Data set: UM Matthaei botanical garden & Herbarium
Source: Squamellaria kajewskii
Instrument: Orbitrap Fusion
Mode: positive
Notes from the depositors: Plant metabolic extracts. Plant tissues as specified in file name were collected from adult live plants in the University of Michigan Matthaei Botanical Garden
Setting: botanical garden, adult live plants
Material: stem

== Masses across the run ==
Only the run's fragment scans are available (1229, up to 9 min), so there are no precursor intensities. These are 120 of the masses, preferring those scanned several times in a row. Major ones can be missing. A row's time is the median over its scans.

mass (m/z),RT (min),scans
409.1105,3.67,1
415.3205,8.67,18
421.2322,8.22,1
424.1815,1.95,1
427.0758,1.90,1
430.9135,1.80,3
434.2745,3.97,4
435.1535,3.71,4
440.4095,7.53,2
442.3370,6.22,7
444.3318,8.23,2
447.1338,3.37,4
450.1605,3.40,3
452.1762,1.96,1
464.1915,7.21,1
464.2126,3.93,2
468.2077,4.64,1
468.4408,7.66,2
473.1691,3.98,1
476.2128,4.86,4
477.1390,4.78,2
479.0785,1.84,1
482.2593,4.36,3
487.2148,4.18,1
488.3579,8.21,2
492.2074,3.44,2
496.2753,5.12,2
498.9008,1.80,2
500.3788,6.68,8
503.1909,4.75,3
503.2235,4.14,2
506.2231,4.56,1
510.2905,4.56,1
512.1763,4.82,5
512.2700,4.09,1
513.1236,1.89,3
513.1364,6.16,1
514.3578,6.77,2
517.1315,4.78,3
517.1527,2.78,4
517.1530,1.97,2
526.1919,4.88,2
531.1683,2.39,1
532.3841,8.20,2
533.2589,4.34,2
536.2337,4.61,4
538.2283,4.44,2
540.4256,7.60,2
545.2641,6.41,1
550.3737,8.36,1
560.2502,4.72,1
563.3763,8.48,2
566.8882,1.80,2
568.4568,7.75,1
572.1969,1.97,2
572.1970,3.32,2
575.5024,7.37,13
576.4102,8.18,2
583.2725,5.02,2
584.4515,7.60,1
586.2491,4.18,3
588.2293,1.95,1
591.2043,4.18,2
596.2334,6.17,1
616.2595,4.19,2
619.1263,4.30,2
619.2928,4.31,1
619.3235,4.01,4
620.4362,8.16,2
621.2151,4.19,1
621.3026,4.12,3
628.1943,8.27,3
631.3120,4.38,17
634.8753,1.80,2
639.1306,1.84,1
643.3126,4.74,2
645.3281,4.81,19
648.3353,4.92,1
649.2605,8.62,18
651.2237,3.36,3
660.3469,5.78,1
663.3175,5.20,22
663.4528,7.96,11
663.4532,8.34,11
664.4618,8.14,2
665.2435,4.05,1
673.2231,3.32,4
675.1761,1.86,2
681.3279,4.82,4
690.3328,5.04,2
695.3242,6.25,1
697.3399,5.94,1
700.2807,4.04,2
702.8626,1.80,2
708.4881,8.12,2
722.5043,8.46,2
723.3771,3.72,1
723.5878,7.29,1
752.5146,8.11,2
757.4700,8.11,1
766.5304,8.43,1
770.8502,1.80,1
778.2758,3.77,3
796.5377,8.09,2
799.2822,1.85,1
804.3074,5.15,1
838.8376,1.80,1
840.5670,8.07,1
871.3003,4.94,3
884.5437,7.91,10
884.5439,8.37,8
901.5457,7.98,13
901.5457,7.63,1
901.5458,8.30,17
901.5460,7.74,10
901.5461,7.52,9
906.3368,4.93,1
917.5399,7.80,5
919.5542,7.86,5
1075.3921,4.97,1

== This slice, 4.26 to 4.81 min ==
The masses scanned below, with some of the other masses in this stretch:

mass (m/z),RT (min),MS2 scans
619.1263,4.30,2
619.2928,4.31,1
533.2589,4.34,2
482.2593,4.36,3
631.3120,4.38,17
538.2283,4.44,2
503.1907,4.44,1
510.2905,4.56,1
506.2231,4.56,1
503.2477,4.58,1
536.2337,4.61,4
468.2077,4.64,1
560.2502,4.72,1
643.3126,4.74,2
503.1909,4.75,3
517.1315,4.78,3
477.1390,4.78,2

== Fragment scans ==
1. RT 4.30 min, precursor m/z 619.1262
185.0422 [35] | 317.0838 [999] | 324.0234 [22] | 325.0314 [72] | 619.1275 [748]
[M+Na]+ of C26H28O16; a weak lead is Quercetin 3-sambubioside, O=c1c(OC2OC(CO)C(O)C(O)C2OC2OCC(O)C(O)C2O)c(-c2ccc(O)c(O)c2)oc2cc(O)cc(O)c12 or something close to it. Estimated probability 0.52.
Ranked candidates for C26H28O16 [M+Na]+:
- 0.29 Quercetin 3-sambubioside, O=c1c(OC2OC(CO)C(O)C(O)C2OC2OCC(O)C(O)C2O)c(-c2ccc(O)c(O)c2)oc2cc(O)cc(O)c12
- 0.05 Quercetin-3-O-vicianoside, O=c1c(OC2OC(COC3OCC(O)C(O)C3O)C(O)C(O)C2O)c(-c2ccc(O)c(O)c2)oc2cc(O)cc(O)c12
- 0.66 none of these
Assigned peaks:
- 619.1275 C26H28NaO16+ precursor
- 325.0314 C15H10NaO7+
- 317.0838 C11H18NaO9+

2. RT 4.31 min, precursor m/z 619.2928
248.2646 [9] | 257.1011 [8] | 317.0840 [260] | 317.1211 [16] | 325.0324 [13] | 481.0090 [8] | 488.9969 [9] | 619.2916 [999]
Ion C27H48NaO14+, likely [M+Na]+ of C27H48O14; structure open. This scan alone may not settle the call. Estimated probability 0.89.
Assigned peaks:
- 619.2916 C27H48NaO14+ precursor
- 317.1211 C12H22NaO8+
- 317.0840 C11H18NaO9+

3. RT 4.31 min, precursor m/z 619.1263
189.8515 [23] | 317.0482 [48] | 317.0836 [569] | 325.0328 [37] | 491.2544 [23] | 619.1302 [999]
Ion formula C26H28NaO16+; adduct and structure open. Estimated probability 0.97.
Ranked candidates for C26H28O16 [M+Na]+:
- 0.14 O=c1c(O)c(-c2ccc(O)c(O)c2)oc2cc(OC3OC(CO)C(O)C(OC4OCC(O)C(O)C4O)C3O)cc(O)c12
- 0.10 Quercetin 3-sambubioside, O=c1c(OC2OC(CO)C(O)C(O)C2OC2OCC(O)C(O)C2O)c(-c2ccc(O)c(O)c2)oc2cc(O)cc(O)c12
- 0.09 O=c1c(OC2OC(COC3OCC(O)(CO)C3O)C(O)C(O)C2O)c(-c2ccc(O)c(O)c2)oc2cc(O)cc(O)c12
- 0.07 O=c1c(O)c(-c2ccc(O)c(O)c2)oc2cc(OC3OC(COC4OCC(O)C(O)C4O)C(O)C(O)C3O)cc(O)c12
- 0.06 O=c1c(OC2OC(CO)C(O)C(O)C2OC2OCC(O)(CO)C2O)c(-c2ccc(O)c(O)c2)oc2cc(O)cc(O)c12
- 0.54 none of these
Assigned peaks:
- 619.1302 C26H28NaO16+ precursor
- 325.0328 C15H10NaO7+
- 317.0836 C11H18NaO9+
- 317.0482 C10H14NaO10+

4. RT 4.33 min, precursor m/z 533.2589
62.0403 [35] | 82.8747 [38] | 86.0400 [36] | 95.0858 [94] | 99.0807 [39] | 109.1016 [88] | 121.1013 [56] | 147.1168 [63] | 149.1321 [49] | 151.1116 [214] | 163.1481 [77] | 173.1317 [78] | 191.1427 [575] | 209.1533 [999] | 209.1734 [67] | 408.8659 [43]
Ion C25H41O12+, likely [M+H]+ of C25H40O12; structure open. Estimated probability 0.84.
Assigned peaks:
- 209.1533 C13H21O2+
- 191.1427 C13H19O+
- 173.1317 C13H17+
- 163.1481 C12H19+
- 151.1116 C10H15O+
- 149.1321 C11H17+
- 147.1168 C11H15+
- 121.1013 C9H13+
- 109.1016 C8H13+
- 95.0858 C7H11+

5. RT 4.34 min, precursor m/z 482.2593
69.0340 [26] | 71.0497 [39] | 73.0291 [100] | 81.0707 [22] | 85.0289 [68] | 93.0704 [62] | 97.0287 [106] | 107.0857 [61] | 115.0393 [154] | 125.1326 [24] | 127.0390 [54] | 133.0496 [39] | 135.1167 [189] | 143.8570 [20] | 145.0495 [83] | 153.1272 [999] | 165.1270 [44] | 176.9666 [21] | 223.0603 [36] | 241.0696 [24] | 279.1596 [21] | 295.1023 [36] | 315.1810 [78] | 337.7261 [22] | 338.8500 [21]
Ion C21H40NO11+, likely [M+NH4]+ of C21H36O11; structure open. Estimated probability 0.95.
Ranked candidates for C21H36O11 [M+NH4]+:
- 0.13 C=CC1(C)CCC(C(C)(C)OC2OC(COC3OCC(O)(CO)C3O)C(O)C(O)C2O)O1
- 0.04 CC1(C)C2CCC(O)(COC3OC(COC4OCC(O)(CO)C4O)C(O)C(O)C3O)C1C2
- 0.04 CC1(C)OC2(C)CCC1CC2OC1OC(COC2OCC(O)(CO)C2O)C(O)C(O)C1O
- 0.04 Linalool oxide D 3-[apiosyl-(1->6)-glucoside], C=CC1(C)CCC(OC2OC(COC3OCC(O)(CO)C3O)C(O)C(O)C2O)C(C)(C)O1
- 0.75 none of these
Assigned peaks:
- 315.1810 C16H27O6+
- 165.1270 C11H17O+
- 153.1272 C10H17O+
- 145.0495 C6H9O4+
- 135.1167 C10H15+
- 127.0390 C6H7O3+
- 115.0393 C5H7O3+
- 107.0857 C8H11+
- 97.0287 C5H5O2+
- 93.0704 C7H9+
- 85.0289 C4H5O2+
- 73.0291 C3H5O2+

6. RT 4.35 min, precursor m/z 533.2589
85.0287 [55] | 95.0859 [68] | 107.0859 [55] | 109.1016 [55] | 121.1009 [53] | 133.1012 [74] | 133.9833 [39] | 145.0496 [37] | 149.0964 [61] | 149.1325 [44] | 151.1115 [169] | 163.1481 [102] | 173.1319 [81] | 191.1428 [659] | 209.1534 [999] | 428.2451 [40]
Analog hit: Eriojaposide A | CC1=CC(=O)CC(C)(C)C1C=CC(C)OC1OC(COC2OCC(O)C(O)C2O)C(O)C(O)C1O | [M+H]+ | delta +30.0106 | +CH2O. Formula C25H40O12, [M+H]+. Treat the relationship as a lead only.
Assigned peaks:
- 209.1534 C13H21O2+
- 191.1428 C13H19O+
- 173.1319 C13H17+
- 163.1481 C12H19+
- 151.1115 C10H15O+
- 149.1325 C11H17+
- 149.0964 C10H13O+
- 133.1012 C10H13+
- 121.1009 C9H13+
- 109.1016 C8H13+
- 107.0859 C8H11+
- 95.0859 C7H11+
- 85.0287 C4H5O2+

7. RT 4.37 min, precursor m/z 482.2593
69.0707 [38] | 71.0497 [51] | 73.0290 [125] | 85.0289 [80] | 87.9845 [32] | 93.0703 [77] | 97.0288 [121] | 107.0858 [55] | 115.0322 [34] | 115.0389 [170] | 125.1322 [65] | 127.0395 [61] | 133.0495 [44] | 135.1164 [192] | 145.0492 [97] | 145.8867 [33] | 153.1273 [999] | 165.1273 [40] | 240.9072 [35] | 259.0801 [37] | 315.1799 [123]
Ion C21H40NO11+, likely [M+NH4]+ of C21H36O11; structure open. Estimated probability 0.94.
Assigned peaks:
- 315.1799 C16H27O6+
- 165.1273 C11H17O+
- 153.1273 C10H17O+
- 145.0492 C6H9O4+
- 135.1164 C10H15+
- 133.0495 C5H9O4+
- 127.0395 C6H7O3+
- 125.1322 C9H17+
- 115.0389 C5H7O3+
- 107.0858 C8H11+
- 97.0288 C5H5O2+
- 93.0703 C7H9+
- 85.0289 C4H5O2+
- 73.0290 C3H5O2+
- 71.0497 C4H7O+

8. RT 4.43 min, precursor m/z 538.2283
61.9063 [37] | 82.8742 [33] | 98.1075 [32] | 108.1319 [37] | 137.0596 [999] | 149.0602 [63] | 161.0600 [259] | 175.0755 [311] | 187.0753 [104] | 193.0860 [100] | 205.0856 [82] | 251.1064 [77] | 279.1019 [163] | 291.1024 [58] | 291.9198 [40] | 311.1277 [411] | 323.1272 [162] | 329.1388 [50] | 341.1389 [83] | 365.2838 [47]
Level 3: C26H32O11 | [M+NH4]+ | Dehydrodiconiferyl alcohol 4-O-beta-D-glucopyranoside or isomer | COc1cc(C2Oc3c(OC)cc(C=CCO)cc3C2CO)ccc1OC1OC(CO)C(O)C(O)C1O.
Assigned peaks:
- 341.1389 C20H21O5+
- 329.1388 C19H21O5+
- 311.1277 C19H19O4+
- 291.1024 C19H15O3+
- 279.1019 C18H15O3+
- 251.1064 C17H15O2+
- 205.0856 C12H13O3+
- 193.0860 C11H13O3+
- 187.0753 C12H11O2+
- 175.0755 C11H11O2+
- 161.0600 C10H9O2+
- 149.0602 C9H9O2+
- 137.0596 C8H9O2+

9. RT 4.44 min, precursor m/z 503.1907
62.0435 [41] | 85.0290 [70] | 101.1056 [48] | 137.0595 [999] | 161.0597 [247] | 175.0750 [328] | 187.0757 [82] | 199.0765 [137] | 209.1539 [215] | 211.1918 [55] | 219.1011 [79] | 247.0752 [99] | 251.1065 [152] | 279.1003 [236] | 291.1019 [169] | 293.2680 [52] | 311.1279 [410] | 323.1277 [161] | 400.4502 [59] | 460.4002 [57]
Comes out with scan 8, and together they fit one molecule, C26H32O11, as [M+NH4]+ there and [M+H-H2O]+ here. That would make the ion C26H31O10+.
Assigned peaks:
- 323.1277 C20H19O4+
- 311.1279 C19H19O4+
- 291.1019 C19H15O3+
- 251.1065 C17H15O2+
- 247.0752 C17H11O2+
- 219.1011 C13H15O3+
- 209.1539 C13H21O2+
- 199.0765 C13H11O2+
- 187.0757 C12H11O2+
- 175.0750 C11H11O2+
- 161.0597 C10H9O2+
- 137.0595 C8H9O2+
- 85.0290 C4H5O2+

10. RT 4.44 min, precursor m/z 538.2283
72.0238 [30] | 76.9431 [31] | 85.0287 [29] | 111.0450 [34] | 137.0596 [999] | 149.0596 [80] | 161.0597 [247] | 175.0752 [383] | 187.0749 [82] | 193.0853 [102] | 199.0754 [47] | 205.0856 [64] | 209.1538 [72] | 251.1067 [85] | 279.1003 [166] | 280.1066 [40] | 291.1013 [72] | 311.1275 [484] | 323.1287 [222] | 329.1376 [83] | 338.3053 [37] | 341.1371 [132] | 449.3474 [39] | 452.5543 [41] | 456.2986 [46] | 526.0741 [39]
[M+NH4]+ of C26H32O11; a weak lead is COc1cc(C2Oc3c(OC)cc(C=CCO)cc3C2COC2OC(CO)C(O)C(O)C2O)ccc1O or something close to it. Estimated probability 0.51. Class: 2-arylbenzofuran flavonoids.
Assigned peaks:
- 341.1371 C20H21O5+
- 329.1376 C19H21O5+
- 311.1275 C19H19O4+
- 291.1013 C19H15O3+
- 251.1067 C17H15O2+
- 209.1538 C13H21O2+
- 205.0856 C12H13O3+
- 199.0754 C13H11O2+
- 193.0853 C11H13O3+
- 187.0749 C12H11O2+
- 175.0752 C11H11O2+
- 161.0597 C10H9O2+
- 149.0596 C9H9O2+
- 137.0596 C8H9O2+

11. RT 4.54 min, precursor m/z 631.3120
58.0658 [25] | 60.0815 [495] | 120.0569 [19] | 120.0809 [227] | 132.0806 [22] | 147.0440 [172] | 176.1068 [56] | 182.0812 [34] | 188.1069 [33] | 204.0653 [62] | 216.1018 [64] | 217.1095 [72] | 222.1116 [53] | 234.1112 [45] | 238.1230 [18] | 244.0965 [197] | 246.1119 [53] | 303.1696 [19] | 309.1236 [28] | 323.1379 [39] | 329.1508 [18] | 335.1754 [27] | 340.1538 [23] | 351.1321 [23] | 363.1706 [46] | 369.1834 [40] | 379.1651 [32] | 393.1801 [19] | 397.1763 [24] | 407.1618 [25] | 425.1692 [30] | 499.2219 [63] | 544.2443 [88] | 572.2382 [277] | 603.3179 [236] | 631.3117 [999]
Mass differences fit CO to 603.3179, C3H9N to 572.2382. Fragments with one fitting formula: 120.0809 C8H10N+, 60.0815 C3H10N+. Often a marker: 120.0809 (phenylalanine immonium); isomers are possible. No confident formula. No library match.

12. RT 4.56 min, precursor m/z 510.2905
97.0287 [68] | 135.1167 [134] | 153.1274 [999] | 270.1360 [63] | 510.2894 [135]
Ion C23H44NO11+, likely [M+NH4]+ of C23H40O11; structure open. This scan alone may not settle the call. Estimated probability 0.78.
Assigned peaks:
- 510.2894 C23H44NO11+ precursor
- 153.1274 C10H17O+
- 135.1167 C10H15+
- 97.0287 C5H5O2+

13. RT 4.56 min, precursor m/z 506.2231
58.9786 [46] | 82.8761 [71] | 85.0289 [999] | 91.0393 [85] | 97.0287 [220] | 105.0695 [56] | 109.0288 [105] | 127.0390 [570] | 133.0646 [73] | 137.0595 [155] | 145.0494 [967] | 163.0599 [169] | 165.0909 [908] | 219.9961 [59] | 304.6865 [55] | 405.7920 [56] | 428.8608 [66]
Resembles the [M+NH4]+ spectrum of Glucopyranoside, 2-hydroxy-4-(2-propen-1-yl)phenyl 6-O-beta-D-glucopyranosyl- (CC=Cc1ccc(OC2OC(COC3OC(CO)C(O)C(O)C3O)C(O)C(O)C2O)c(O)c1, m/z 492.2076); the precursor differs by +CH2. So [M+NH4]+ of C22H32O12. Most simply one more CH2 (methylated form or homolog), position undetermined. The formula is firmer than the structure.
Assigned peaks:
- 165.0909 C10H13O2+
- 163.0599 C6H11O5+
- 145.0494 C6H9O4+
- 137.0595 C8H9O2+
- 133.0646 C9H9O+
- 127.0390 C6H7O3+
- 109.0288 C6H5O2+
- 105.0695 C8H9+
- 97.0287 C5H5O2+
- 91.0393 C3H7O3+
- 85.0289 C4H5O2+

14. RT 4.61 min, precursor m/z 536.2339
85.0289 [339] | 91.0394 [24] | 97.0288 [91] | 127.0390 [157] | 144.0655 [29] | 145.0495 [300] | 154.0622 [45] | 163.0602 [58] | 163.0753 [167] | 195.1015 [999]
[M+NH4]+ of C23H34O13; a weak lead is C=CCc1cc(OC)c(OC2OC(COC3OC(CO)C(O)C(O)C3O)C(O)C(O)C2O)c(OC)c1 or something close to it. Estimated probability 0.52.
Ranked candidates for C23H34O13 [M+NH4]+:
- 0.23 C=CCc1cc(OC)c(OC2OC(COC3OC(CO)C(O)C(O)C3O)C(O)C(O)C2O)c(OC)c1
- 0.77 none of these
Assigned peaks:
- 195.1015 C11H15O3+
- 163.0753 C10H11O2+
- 163.0602 C6H11O5+
- 145.0495 C6H9O4+
- 127.0390 C6H7O3+
- 97.0288 C5H5O2+
- 85.0289 C4H5O2+

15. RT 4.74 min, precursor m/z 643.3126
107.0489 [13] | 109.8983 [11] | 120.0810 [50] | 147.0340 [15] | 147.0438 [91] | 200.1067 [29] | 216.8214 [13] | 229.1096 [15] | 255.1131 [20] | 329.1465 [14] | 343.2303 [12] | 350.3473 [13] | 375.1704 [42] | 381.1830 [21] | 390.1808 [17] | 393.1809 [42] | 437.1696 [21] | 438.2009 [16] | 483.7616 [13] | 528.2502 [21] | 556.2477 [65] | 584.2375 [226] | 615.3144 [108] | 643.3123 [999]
Ion formula probably C36H43N4O7+. Estimated probability 0.56.
Assigned peaks:
- 643.3123 C36H43N4O7+ precursor
- 584.2375 C33H34N3O7+ loss of C3H9N
- 528.2502 C31H34N3O5+
- 438.2009 C24H28N3O5+
- 437.1696 C24H25N2O6+
- 393.1809 C23H25N2O4+
- 390.1808 C23H24N3O3+
- 381.1830 C22H25N2O4+
- 375.1704 C23H23N2O3+
- 329.1465 C13H21N4O6+
- 255.1131 C15H15N2O2+
- 200.1067 C13H14NO+
- 147.0438 C9H7O2+
- 120.0810 C8H10N+
- 107.0489 C7H7O+

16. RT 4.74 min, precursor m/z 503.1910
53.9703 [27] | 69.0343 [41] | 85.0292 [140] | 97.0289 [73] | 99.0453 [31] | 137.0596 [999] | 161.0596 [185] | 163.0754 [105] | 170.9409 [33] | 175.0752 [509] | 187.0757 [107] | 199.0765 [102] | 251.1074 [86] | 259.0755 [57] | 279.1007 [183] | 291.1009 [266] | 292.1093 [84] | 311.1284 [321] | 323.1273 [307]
Ion formula C26H31O10+; adduct and structure open. Estimated probability 1.00.
Assigned peaks:
- 323.1273 C20H19O4+
- 311.1284 C19H19O4+
- 291.1009 C19H15O3+
- 279.1007 C18H15O3+
- 259.0755 C18H11O2+
- 251.1074 C17H15O2+
- 199.0765 C13H11O2+
- 187.0757 C12H11O2+
- 175.0752 C11H11O2+
- 163.0754 C10H11O2+
- 161.0596 C10H9O2+
- 137.0596 C8H9O2+
- 97.0289 C5H5O2+
- 85.0292 C4H5O2+
- 69.0343 C4H5O+

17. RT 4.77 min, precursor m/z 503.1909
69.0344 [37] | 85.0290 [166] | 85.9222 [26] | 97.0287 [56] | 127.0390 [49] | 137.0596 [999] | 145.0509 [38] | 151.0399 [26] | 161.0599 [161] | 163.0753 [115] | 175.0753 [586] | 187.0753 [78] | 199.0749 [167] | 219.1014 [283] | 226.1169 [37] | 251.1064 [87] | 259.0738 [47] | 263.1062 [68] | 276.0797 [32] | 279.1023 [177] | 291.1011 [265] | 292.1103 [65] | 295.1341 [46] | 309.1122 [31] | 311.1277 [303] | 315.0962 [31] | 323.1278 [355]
Ion formula C26H31O10+; adduct and structure open. Estimated probability 1.00.
Assigned peaks:
- 323.1278 C20H19O4+
- 311.1277 C19H19O4+
- 295.1341 C19H19O3+
- 291.1011 C19H15O3+
- 279.1023 C18H15O3+
- 263.1062 C18H15O2+
- 251.1064 C17H15O2+
- 219.1014 C13H15O3+
- 199.0749 C13H11O2+
- 187.0753 C12H11O2+
- 175.0753 C11H11O2+
- 163.0753 C10H11O2+
- 161.0599 C10H9O2+
- 137.0596 C8H9O2+
- 127.0390 C6H7O3+
- 97.0287 C5H5O2+
- 85.0290 C4H5O2+

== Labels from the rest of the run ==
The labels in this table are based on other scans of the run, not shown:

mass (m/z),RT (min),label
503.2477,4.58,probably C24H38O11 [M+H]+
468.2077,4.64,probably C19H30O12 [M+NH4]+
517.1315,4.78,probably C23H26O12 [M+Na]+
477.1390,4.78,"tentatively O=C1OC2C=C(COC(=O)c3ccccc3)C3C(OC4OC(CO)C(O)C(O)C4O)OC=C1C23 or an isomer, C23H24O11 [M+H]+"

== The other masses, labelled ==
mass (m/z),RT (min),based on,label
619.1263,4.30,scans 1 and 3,"tentatively Quercetin 3-sambubioside or an isomer, C26H28O16 [M+Na]+"
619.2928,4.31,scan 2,probably C27H48O14 [M+Na]+
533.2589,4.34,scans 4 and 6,probably C25H40O12 [M+H]+
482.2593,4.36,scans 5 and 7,probably C21H36O11 [M+NH4]+
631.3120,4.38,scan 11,unassigned
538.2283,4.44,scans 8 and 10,"tentatively Dehydrodiconiferyl alcohol 4-O-beta-D-glucopyranoside or an isomer, C26H32O11 [M+NH4]+"
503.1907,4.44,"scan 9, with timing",probably [M+H-H2O]+ of the molecule that gives 538.2283 (C26H32O11)
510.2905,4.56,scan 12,probably C23H40O11 [M+NH4]+
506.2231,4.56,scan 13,probably C22H32O12 [M+NH4]+
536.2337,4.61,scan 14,"tentatively C=CCc1cc(OC)c(OC2OC(COC3OC(CO)C(O)C(O)C3O)C(O)C(O)C2O)c(OC)c1 or an isomer, C23H34O13 [M+NH4]+"
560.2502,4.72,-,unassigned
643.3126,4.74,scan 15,tentatively C36H43N4O7+
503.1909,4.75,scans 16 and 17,C26H31O10+

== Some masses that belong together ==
- At 4.44 min, 2 masses probably come from one molecule, tentatively Dehydrodiconiferyl alcohol 4-O-beta-D-glucopyranoside or an isomer (C26H32O11): 538.2283 [M+NH4]+ and 503.1907 [M+H-H2O]+.